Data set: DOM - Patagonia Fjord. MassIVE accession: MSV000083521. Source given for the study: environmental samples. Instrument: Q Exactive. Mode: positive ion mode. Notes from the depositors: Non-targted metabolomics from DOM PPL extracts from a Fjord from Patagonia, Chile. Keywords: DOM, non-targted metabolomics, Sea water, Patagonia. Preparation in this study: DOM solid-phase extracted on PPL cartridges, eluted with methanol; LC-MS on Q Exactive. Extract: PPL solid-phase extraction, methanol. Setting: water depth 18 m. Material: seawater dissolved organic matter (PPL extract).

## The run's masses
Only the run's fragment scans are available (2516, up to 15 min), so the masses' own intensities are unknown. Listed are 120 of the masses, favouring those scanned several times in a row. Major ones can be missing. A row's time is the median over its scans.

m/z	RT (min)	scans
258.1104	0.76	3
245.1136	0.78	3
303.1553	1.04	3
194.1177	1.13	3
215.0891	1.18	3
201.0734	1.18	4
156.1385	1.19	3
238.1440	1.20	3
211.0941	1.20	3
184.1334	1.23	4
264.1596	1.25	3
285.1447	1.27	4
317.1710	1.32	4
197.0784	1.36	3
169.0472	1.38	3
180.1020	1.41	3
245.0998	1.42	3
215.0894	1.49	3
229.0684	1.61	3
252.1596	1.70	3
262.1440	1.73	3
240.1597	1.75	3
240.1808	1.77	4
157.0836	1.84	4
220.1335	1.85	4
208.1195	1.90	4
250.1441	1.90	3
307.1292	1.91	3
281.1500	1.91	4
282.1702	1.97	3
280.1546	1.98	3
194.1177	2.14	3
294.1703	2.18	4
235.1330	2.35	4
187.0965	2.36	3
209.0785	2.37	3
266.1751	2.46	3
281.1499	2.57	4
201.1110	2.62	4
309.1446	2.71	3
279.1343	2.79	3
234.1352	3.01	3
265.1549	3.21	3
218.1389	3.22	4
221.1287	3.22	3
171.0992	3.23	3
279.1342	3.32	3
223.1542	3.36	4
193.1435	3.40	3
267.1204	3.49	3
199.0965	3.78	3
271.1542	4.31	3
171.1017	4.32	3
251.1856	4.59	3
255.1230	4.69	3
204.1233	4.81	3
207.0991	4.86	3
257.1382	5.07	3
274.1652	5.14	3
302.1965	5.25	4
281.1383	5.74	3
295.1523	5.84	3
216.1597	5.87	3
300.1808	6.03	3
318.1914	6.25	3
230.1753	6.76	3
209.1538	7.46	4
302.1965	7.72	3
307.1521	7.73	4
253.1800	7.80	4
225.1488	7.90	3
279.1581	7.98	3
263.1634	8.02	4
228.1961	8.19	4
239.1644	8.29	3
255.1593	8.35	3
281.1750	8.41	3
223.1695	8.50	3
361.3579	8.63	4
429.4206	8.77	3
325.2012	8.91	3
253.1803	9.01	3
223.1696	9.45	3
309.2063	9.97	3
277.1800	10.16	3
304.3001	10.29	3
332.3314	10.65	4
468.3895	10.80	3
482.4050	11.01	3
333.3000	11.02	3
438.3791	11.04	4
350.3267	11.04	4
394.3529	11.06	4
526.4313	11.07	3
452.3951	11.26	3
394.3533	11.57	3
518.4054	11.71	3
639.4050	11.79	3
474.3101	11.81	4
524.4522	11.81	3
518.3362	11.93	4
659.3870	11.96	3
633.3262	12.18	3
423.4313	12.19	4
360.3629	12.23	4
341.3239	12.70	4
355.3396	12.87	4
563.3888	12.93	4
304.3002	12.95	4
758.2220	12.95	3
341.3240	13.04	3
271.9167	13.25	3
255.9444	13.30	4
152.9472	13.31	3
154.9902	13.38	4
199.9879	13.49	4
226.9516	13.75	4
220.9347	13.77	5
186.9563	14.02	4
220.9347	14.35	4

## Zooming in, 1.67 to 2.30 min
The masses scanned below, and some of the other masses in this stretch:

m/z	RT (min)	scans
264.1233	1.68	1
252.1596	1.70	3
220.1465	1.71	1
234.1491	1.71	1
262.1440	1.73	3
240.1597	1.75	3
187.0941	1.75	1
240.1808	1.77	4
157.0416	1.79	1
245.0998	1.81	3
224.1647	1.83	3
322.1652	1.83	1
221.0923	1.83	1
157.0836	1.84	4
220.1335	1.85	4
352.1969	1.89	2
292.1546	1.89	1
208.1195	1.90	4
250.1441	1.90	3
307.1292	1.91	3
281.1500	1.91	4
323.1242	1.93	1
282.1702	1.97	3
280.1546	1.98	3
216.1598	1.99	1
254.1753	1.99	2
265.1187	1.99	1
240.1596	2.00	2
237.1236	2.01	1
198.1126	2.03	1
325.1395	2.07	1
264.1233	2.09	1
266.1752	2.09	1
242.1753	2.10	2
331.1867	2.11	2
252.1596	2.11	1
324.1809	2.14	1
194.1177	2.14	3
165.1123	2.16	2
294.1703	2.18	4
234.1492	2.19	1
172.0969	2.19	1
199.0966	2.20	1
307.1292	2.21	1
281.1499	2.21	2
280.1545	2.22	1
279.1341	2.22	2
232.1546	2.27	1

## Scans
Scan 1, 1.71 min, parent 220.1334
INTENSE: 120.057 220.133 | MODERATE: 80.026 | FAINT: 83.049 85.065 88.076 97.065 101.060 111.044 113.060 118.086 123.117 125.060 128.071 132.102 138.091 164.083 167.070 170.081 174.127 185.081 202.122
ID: Tentative composition C13H18NO2+. Estimated probability 0.86.
Fragment ions: m/z 80.026 C5H4O+•; m/z 85.065 C5H9O+; m/z 88.076 C4H10NO+; m/z 97.065 C6H9O+; m/z 111.044 C6H7O2+; m/z 113.060 C6H9O2+; m/z 118.086 C5H12NO2+; m/z 120.057 C8H8O+•; m/z 123.117 C9H15+; m/z 125.060 C7H9O2+; m/z 128.071 C6H10NO2+; m/z 132.102 C6H14NO2+; m/z 174.127 C12H16N+; m/z 202.122 C13H16NO+; m/z 220.133 precursor

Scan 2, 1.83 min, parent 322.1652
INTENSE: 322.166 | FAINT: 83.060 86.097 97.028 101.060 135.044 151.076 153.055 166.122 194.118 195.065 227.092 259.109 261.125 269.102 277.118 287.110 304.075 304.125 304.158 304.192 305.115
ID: Tentative composition C17H24NO5+.

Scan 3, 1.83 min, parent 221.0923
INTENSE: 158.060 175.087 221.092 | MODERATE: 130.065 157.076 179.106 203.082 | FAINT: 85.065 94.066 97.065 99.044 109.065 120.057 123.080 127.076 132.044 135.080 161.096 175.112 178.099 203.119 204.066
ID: [M+H]+ of C11H12N2O3; best candidate, uncertain: Oxindolylalanine, NC(CC1C(=O)Nc2ccccc21)C(=O)O. Estimated probability 0.60.
Ranked candidates for C11H12N2O3 [M+H]+: Oxindolylalanine, NC(CC1C(=O)Nc2ccccc21)C(=O)O, p=0.60; O=C(O)C1CC2c3ccccc3NOC2N1, p=0.04; 2-(3-amino-2-oxo-3,4-dihydro-1H-quinolin-4-yl)acetic acid, NC1C(=O)Nc2ccccc2C1CC(=O)O, p=0.04; O=C(O)C1CC2(O)c3ccccc3NC2N1, p=0.03; not listed, p=0.29
Fragment ions: m/z 97.065 C6H9O+; m/z 99.044 C5H7O2+; m/z 127.076 C7H11O2+; m/z 130.065 C9H8N+; m/z 132.044 C8H6NO+; m/z 157.076 C10H9N2+; m/z 158.060 C10H8NO+; m/z 175.087 C10H11N2O+; m/z 203.082 C11H11N2O2+; m/z 204.066 C11H10NO3+; m/z 221.092 precursor

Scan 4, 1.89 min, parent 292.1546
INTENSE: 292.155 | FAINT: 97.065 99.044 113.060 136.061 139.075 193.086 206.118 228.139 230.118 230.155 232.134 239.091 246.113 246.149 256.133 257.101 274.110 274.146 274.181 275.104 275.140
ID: The ion is C16H22NO4+. Estimated probability 0.91.
Fragment ions: m/z 97.065 C6H9O+; m/z 99.044 C5H7O2+; m/z 113.060 C6H9O2+; m/z 136.061 C4H10NO4+; m/z 139.075 C8H11O2+; m/z 193.086 C11H13O3+; m/z 206.118 C12H16NO2+; m/z 228.139 C15H18NO+; m/z 230.118 C14H16NO2+; m/z 230.155 C15H20NO+; m/z 232.134 C14H18NO2+; m/z 246.113 C14H16NO3+; m/z 246.149 C15H20NO2+; m/z 256.133 C16H18NO2+; m/z 292.155 precursor

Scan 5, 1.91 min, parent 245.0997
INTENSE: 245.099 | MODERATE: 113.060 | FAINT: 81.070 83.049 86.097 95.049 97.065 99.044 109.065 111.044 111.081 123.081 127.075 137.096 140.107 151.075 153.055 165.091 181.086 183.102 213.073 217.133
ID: Precursor loses CH4O to 213.073. Low-mass fragments fit 140.107 C8H14NO+, 109.065 C7H9O+, 95.049 C6H7O+, 86.097 C5H12N+, 83.049 C5H7O+, 81.070 C6H9+. Commonly read as 86.097 (leucine or isoleucine immonium), though other structures fit. No confident formula. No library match.

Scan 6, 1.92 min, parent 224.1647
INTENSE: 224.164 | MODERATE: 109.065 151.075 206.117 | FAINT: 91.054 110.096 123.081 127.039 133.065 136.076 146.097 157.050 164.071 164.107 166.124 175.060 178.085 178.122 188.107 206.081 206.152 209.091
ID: Tentative composition C13H22NO2+. Estimated probability 0.82.
Ranked candidates for C13H21NO2 [M+H]+: CCCCNCCc1ccc(O)c(OC)c1, p=0.15; not listed, p=0.85
Fragment ions: m/z 91.054 C7H7+; m/z 109.065 C7H9O+; m/z 110.096 C7H12N+; m/z 136.076 C8H10NO+; m/z 146.097 C10H12N+; m/z 151.075 C9H11O2+; m/z 164.107 C10H14NO+; m/z 166.124 C10H16NO+; m/z 178.122 C11H16NO+; m/z 224.164 precursor

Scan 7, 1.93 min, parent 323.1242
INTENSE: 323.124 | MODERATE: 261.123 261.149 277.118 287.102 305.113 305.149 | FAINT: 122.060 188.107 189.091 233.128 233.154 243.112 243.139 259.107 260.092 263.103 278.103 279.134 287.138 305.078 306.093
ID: The ion is C15H19N2O6+. Estimated probability 0.99.
Fragment ions: m/z 122.060 C7H8NO+; m/z 188.107 C12H14NO+; m/z 189.091 C12H13O2+; m/z 233.128 C13H17N2O2+; m/z 243.112 C14H15N2O2+; m/z 259.107 C14H15N2O3+; m/z 260.092 C14H14NO4+; m/z 261.123 C14H17N2O3+; m/z 263.103 C13H15N2O4+; m/z 277.118 C14H17N2O4+; m/z 278.103 C14H16NO5+; m/z 279.134 C14H19N2O4+; m/z 287.102 C15H15N2O4+; m/z 305.113 C15H17N2O5+; m/z 323.124 precursor

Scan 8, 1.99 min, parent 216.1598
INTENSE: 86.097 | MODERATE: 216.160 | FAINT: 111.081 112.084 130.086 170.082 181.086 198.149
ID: Ion C11H22NO3+, likely [M+H]+ of C11H21NO3; structure open. Estimated probability 0.88.
Ranked candidates for C11H21NO3 [M+H]+: CC(=O)CC(C)NC(CC(C)C)C(=O)O, p=0.08; Ethyl 3-(N-butylacetamido)propionate, CCCCN(CCC(=O)OCC)C(C)=O, p=0.05; 4-methyl-2-(pentanoylamino)pentanoic acid, CCCCC(=O)NC(CC(C)C)C(=O)O (in silico), p=0.03; not listed, p=0.84
Fragment ions: m/z 86.097 C5H12N+; m/z 216.160 precursor

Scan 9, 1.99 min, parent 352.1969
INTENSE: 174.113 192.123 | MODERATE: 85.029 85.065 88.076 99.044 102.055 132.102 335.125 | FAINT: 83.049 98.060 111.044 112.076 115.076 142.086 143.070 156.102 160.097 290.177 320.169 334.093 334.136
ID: Ion C15H30NO8+, likely [M+H]+ of C15H29NO8; structure open. Estimated probability 0.97. Likely class: Organooxygen compounds.
Fragment ions: m/z 83.049 C5H7O+; m/z 85.029 C4H5O2+; m/z 85.065 C5H9O+; m/z 88.076 C4H10NO+; m/z 99.044 C5H7O2+; m/z 102.055 C4H8NO2+; m/z 111.044 C6H7O2+; m/z 112.076 C6H10NO+; m/z 115.076 C6H11O2+; m/z 132.102 C6H14NO2+; m/z 142.086 C7H12NO2+; m/z 143.070 C7H11O3+; m/z 174.113 C8H16NO3+; m/z 192.123 C8H18NO4+; m/z 320.169 C14H26NO7+

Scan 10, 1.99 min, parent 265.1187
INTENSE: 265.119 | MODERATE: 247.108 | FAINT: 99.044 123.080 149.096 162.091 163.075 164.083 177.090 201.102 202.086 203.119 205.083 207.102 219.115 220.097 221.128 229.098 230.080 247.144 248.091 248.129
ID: The ion is C13H17N2O4+. Estimated probability 0.99.
Fragment ions: m/z 99.044 C5H7O2+; m/z 149.096 C10H13O+; m/z 162.091 C10H12NO+; m/z 163.075 C10H11O2+; m/z 177.090 C11H13O2+; m/z 201.102 C12H13N2O+; m/z 202.086 C12H12NO2+; m/z 203.119 C12H15N2O+; m/z 207.102 C12H15O3+; m/z 220.097 C12H14NO3+; m/z 221.128 C12H17N2O2+; m/z 229.098 C13H13N2O2+; m/z 230.080 C13H12NO3+; m/z 247.108 C13H15N2O3+; m/z 248.091 C13H14NO4+; m/z 265.119 precursor

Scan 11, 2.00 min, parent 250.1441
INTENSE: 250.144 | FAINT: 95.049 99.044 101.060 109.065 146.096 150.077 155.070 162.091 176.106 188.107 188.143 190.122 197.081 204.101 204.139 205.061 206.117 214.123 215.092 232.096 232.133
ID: The ion is C14H20NO3+. Estimated probability 0.99.
Fragment ions: m/z 95.049 C6H7O+; m/z 99.044 C5H7O2+; m/z 101.060 C5H9O2+; m/z 109.065 C7H9O+; m/z 146.096 C10H12N+; m/z 155.070 C8H11O3+; m/z 162.091 C10H12NO+; m/z 176.106 C11H14NO+; m/z 188.107 C12H14NO+; m/z 188.143 C13H18N+; m/z 190.122 C12H16NO+; m/z 204.101 C12H14NO2+; m/z 204.139 C13H18NO+; m/z 206.117 C12H16NO2+; m/z 214.123 C14H16NO+; m/z 232.133 C14H18NO2+; m/z 250.144 precursor

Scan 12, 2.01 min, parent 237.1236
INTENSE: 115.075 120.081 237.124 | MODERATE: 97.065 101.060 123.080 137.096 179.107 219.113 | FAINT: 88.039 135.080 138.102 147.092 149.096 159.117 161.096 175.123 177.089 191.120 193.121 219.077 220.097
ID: The ion is C12H17N2O3+. Estimated probability 0.94.
Fragment ions: m/z 97.065 C6H9O+; m/z 101.060 C5H9O2+; m/z 115.075 C6H11O2+; m/z 120.081 C8H10N+; m/z 137.096 C9H13O+; m/z 179.107 C11H15O2+; m/z 219.113 C12H15N2O2+; m/z 220.097 C12H14NO3+; m/z 237.124 precursor

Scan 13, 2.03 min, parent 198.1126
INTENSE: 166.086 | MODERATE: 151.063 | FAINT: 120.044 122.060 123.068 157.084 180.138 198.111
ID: Ion C10H16NO3+, likely [M+H]+ of C10H15NO3; structure open. Estimated probability 0.98.
Fragment ions: m/z 120.044 C7H6NO+; m/z 151.063 C8H9NO2+•; m/z 166.086 C9H12NO2+; m/z 198.111 precursor

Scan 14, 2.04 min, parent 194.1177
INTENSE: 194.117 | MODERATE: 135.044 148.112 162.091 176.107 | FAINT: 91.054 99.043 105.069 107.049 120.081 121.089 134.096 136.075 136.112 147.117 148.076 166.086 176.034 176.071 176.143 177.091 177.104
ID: The ion is C11H16NO2+. Estimated probability 1.00.
Fragment ions: m/z 91.054 C7H7+; m/z 107.049 C7H7O+; m/z 120.081 C8H10N+; m/z 134.096 C9H12N+; m/z 135.044 C8H7O2+; m/z 148.076 C9H10NO+; m/z 148.112 C10H14N+; m/z 162.091 C10H12NO+; m/z 166.086 C9H12NO2+; m/z 176.107 C11H14NO+; m/z 194.117 precursor

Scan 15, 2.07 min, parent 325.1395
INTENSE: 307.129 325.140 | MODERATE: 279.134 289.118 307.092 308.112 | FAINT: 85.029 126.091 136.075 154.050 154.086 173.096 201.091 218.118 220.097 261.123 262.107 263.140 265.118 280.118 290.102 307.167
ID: The ion is C15H21N2O6+. Estimated probability 0.99.
Fragment ions: m/z 85.029 C4H5O2+; m/z 126.091 C7H12NO+; m/z 136.075 C8H10NO+; m/z 154.050 C7H8NO3+; m/z 154.086 C8H12NO2+; m/z 173.096 C12H13O+; m/z 201.091 C13H13O2+; m/z 218.118 C13H16NO2+; m/z 220.097 C12H14NO3+; m/z 261.123 C14H17N2O3+; m/z 262.107 C14H16NO4+; m/z 263.140 C14H19N2O3+; m/z 265.118 C13H17N2O4+; m/z 279.134 C14H19N2O4+; m/z 280.118 C14H18NO5+; m/z 289.118 C15H17N2O4+; m/z 290.102 C15H16NO5+; m/z 307.129 C15H19N2O5+; m/z 325.140 precursor

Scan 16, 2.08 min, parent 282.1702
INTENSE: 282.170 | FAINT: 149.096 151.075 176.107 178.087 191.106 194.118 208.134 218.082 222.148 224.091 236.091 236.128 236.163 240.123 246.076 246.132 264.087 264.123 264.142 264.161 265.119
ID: The ion is C15H24NO4+. Estimated probability 0.96.
Fragment ions: m/z 149.096 C10H13O+; m/z 151.075 C9H11O2+; m/z 176.107 C11H14NO+; m/z 178.087 C10H12NO2+; m/z 194.118 C11H16NO2+; m/z 208.134 C12H18NO2+; m/z 222.148 C13H20NO2+; m/z 224.091 C11H14NO4+; m/z 236.128 C13H18NO3+; m/z 240.123 C12H18NO4+; m/z 282.170 precursor

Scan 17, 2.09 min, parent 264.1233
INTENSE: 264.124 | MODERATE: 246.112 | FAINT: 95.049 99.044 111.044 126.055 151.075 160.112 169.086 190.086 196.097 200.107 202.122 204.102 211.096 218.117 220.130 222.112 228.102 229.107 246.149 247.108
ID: The ion is C14H18NO4+. Estimated probability 1.00.
Fragment ions: m/z 95.049 C6H7O+; m/z 99.044 C5H7O2+; m/z 111.044 C6H7O2+; m/z 126.055 C6H8NO2+; m/z 151.075 C9H11O2+; m/z 160.112 C11H14N+; m/z 169.086 C9H13O3+; m/z 190.086 C11H12NO2+; m/z 196.097 C10H14NO3+; m/z 200.107 C13H14NO+; m/z 202.122 C13H16NO+; m/z 204.102 C12H14NO2+; m/z 211.096 C11H15O4+; m/z 218.117 C13H16NO2+; m/z 222.112 C12H16NO3+; m/z 228.102 C14H14NO2+; m/z 246.112 C14H16NO3+; m/z 264.124 precursor

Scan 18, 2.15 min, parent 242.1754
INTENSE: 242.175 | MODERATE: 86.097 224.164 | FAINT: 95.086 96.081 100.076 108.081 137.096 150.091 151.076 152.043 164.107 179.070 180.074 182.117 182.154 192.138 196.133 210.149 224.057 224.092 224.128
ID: The ion is C13H24NO3+. Estimated probability 0.97.
Fragment ions: m/z 86.097 C5H12N+; m/z 95.086 C7H11+; m/z 96.081 C6H10N+; m/z 100.076 C5H10NO+; m/z 108.081 C7H10N+; m/z 137.096 C9H13O+; m/z 164.107 C10H14NO+; m/z 182.117 C10H16NO2+; m/z 182.154 C11H20NO+; m/z 192.138 C12H18NO+; m/z 196.133 C11H18NO2+; m/z 210.149 C12H20NO2+; m/z 224.164 C13H22NO2+; m/z 242.175 precursor

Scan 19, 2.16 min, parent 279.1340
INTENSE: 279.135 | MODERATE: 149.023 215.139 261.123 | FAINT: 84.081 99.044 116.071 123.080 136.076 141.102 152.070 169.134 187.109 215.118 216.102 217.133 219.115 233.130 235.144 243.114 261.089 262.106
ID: The ion is C14H19N2O4+. Estimated probability 0.95.
Fragment ions: m/z 84.081 C5H10N+; m/z 99.044 C5H7O2+; m/z 116.071 C5H10NO2+; m/z 136.076 C8H10NO+; m/z 141.102 C7H13N2O+; m/z 149.023 C8H5O3+; m/z 152.070 C8H10NO2+; m/z 215.118 C13H15N2O+; m/z 216.102 C13H14NO2+; m/z 217.133 C13H17N2O+; m/z 235.144 C13H19N2O2+; m/z 261.123 C14H17N2O3+; m/z 262.106 C14H16NO4+; m/z 279.135 precursor

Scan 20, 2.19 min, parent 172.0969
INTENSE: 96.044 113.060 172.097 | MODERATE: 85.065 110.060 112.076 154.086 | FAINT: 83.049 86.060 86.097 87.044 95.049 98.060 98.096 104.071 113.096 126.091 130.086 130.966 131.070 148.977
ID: The ion is C8H14NO3+. Estimated probability 0.99.
Fragment ions: m/z 85.065 C5H9O+; m/z 86.060 C4H8NO+; m/z 86.097 C5H12N+; m/z 87.044 C4H7O2+; m/z 95.049 C6H7O+; m/z 96.044 C5H6NO+; m/z 98.060 C5H8NO+; m/z 98.096 C6H12N+; m/z 104.071 C4H10NO2+; m/z 110.060 C6H8NO+; m/z 112.076 C6H10NO+; m/z 113.060 C6H9O2+; m/z 131.070 C6H11O3+; m/z 154.086 C8H12NO2+; m/z 172.097 precursor

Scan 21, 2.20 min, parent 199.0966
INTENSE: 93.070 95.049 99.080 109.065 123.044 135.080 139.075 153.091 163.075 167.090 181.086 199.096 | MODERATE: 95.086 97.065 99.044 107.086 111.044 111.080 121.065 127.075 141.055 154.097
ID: The ion is C10H15O4+. Estimated probability 1.00.
Fragment ions: m/z 93.070 C7H9+; m/z 95.049 C6H7O+; m/z 95.086 C7H11+; m/z 97.065 C6H9O+; m/z 99.044 C5H7O2+; m/z 99.080 C6H11O+; m/z 107.086 C8H11+; m/z 109.065 C7H9O+; m/z 111.044 C6H7O2+; m/z 111.080 C7H11O+; m/z 121.065 C8H9O+; m/z 123.044 C7H7O2+; m/z 127.075 C7H11O2+; m/z 135.080 C9H11O+; m/z 139.075 C8H11O2+; m/z 141.055 C7H9O3+; m/z 153.091 C9H13O2+; m/z 163.075 C10H11O2+; m/z 181.086 C10H13O3+; m/z 199.096 precursor

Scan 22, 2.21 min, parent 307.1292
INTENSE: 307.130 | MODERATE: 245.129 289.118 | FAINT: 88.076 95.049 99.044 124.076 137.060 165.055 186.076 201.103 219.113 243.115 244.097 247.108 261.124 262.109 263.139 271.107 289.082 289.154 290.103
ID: The ion is C15H19N2O5+. Estimated probability 0.99.
Fragment ions: m/z 88.076 C4H10NO+; m/z 95.049 C6H7O+; m/z 99.044 C5H7O2+; m/z 124.076 C7H10NO+; m/z 137.060 C8H9O2+; m/z 165.055 C9H9O3+; m/z 186.076 C8H12NO4+; m/z 201.103 C12H13N2O+; m/z 219.113 C12H15N2O2+; m/z 244.097 C14H14NO3+; m/z 245.129 C14H17N2O2+; m/z 247.108 C13H15N2O3+; m/z 261.124 C14H17N2O3+; m/z 263.139 C14H19N2O3+; m/z 271.107 C15H15N2O3+; m/z 289.118 C15H17N2O4+; m/z 290.103 C15H16NO5+; m/z 307.130 precursor

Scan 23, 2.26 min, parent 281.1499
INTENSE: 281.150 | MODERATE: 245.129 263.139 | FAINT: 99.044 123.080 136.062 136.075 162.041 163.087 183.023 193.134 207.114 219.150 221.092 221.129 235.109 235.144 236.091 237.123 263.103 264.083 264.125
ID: The ion is C14H21N2O4+. Estimated probability 0.99.
Ranked candidates for C14H20N2O4 [M+H]+: NCCCC(NC(Cc1ccccc1)C(=O)O)C(=O)O, p=0.16; 2,5-bis(propylamino)terephthalic acid, CCCNc1cc(C(=O)O)c(NCCC)cc1C(=O)O, p=0.09; not listed, p=0.75
Fragment ions: m/z 136.062 C7H8N2O+•; m/z 136.075 C8H10NO+; m/z 163.087 C9H11N2O+; m/z 193.134 C11H17N2O+; m/z 237.123 C12H17N2O3+; m/z 245.129 C14H17N2O2+; m/z 263.139 C14H19N2O3+; m/z 281.150 precursor

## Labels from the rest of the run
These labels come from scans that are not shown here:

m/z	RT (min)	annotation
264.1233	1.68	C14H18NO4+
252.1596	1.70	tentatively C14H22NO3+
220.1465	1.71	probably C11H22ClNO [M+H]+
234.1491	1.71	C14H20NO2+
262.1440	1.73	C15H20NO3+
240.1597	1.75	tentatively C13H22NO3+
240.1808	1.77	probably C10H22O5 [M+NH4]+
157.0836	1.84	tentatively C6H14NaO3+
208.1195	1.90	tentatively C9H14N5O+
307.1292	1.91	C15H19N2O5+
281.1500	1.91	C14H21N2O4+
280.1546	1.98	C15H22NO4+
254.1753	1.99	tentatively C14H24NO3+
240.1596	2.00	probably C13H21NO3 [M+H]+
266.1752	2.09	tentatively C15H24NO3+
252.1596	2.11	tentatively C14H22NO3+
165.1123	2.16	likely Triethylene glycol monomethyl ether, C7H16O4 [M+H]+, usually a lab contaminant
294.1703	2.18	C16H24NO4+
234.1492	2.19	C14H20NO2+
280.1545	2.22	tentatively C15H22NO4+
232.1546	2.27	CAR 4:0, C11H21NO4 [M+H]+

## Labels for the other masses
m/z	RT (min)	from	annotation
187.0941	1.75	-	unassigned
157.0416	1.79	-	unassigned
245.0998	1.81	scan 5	unassigned
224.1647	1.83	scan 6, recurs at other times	tentatively C13H22NO2+ (perhaps background, or a peak's tail)
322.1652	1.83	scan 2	tentatively C17H24NO5+
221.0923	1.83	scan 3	tentatively Oxindolylalanine, C11H12N2O3 [M+H]+
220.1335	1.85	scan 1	tentatively C13H18NO2+
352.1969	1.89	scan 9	probably C15H29NO8 [M+H]+
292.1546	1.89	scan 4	C16H22NO4+
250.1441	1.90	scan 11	C14H20NO3+
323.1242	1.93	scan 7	C15H19N2O6+
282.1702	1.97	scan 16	C15H24NO4+
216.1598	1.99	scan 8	probably C11H21NO3 [M+H]+
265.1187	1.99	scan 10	C13H17N2O4+
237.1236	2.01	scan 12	C12H17N2O3+
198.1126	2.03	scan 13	probably C10H15NO3 [M+H]+
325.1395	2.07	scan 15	C15H21N2O6+
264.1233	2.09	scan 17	C14H18NO4+
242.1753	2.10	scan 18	C13H24NO3+
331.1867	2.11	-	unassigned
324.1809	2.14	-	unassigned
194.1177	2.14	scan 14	C11H16NO2+
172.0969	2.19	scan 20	C8H14NO3+
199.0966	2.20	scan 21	C10H15O4+
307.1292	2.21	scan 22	C15H19N2O5+
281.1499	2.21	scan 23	C14H21N2O4+
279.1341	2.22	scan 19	C14H19N2O4+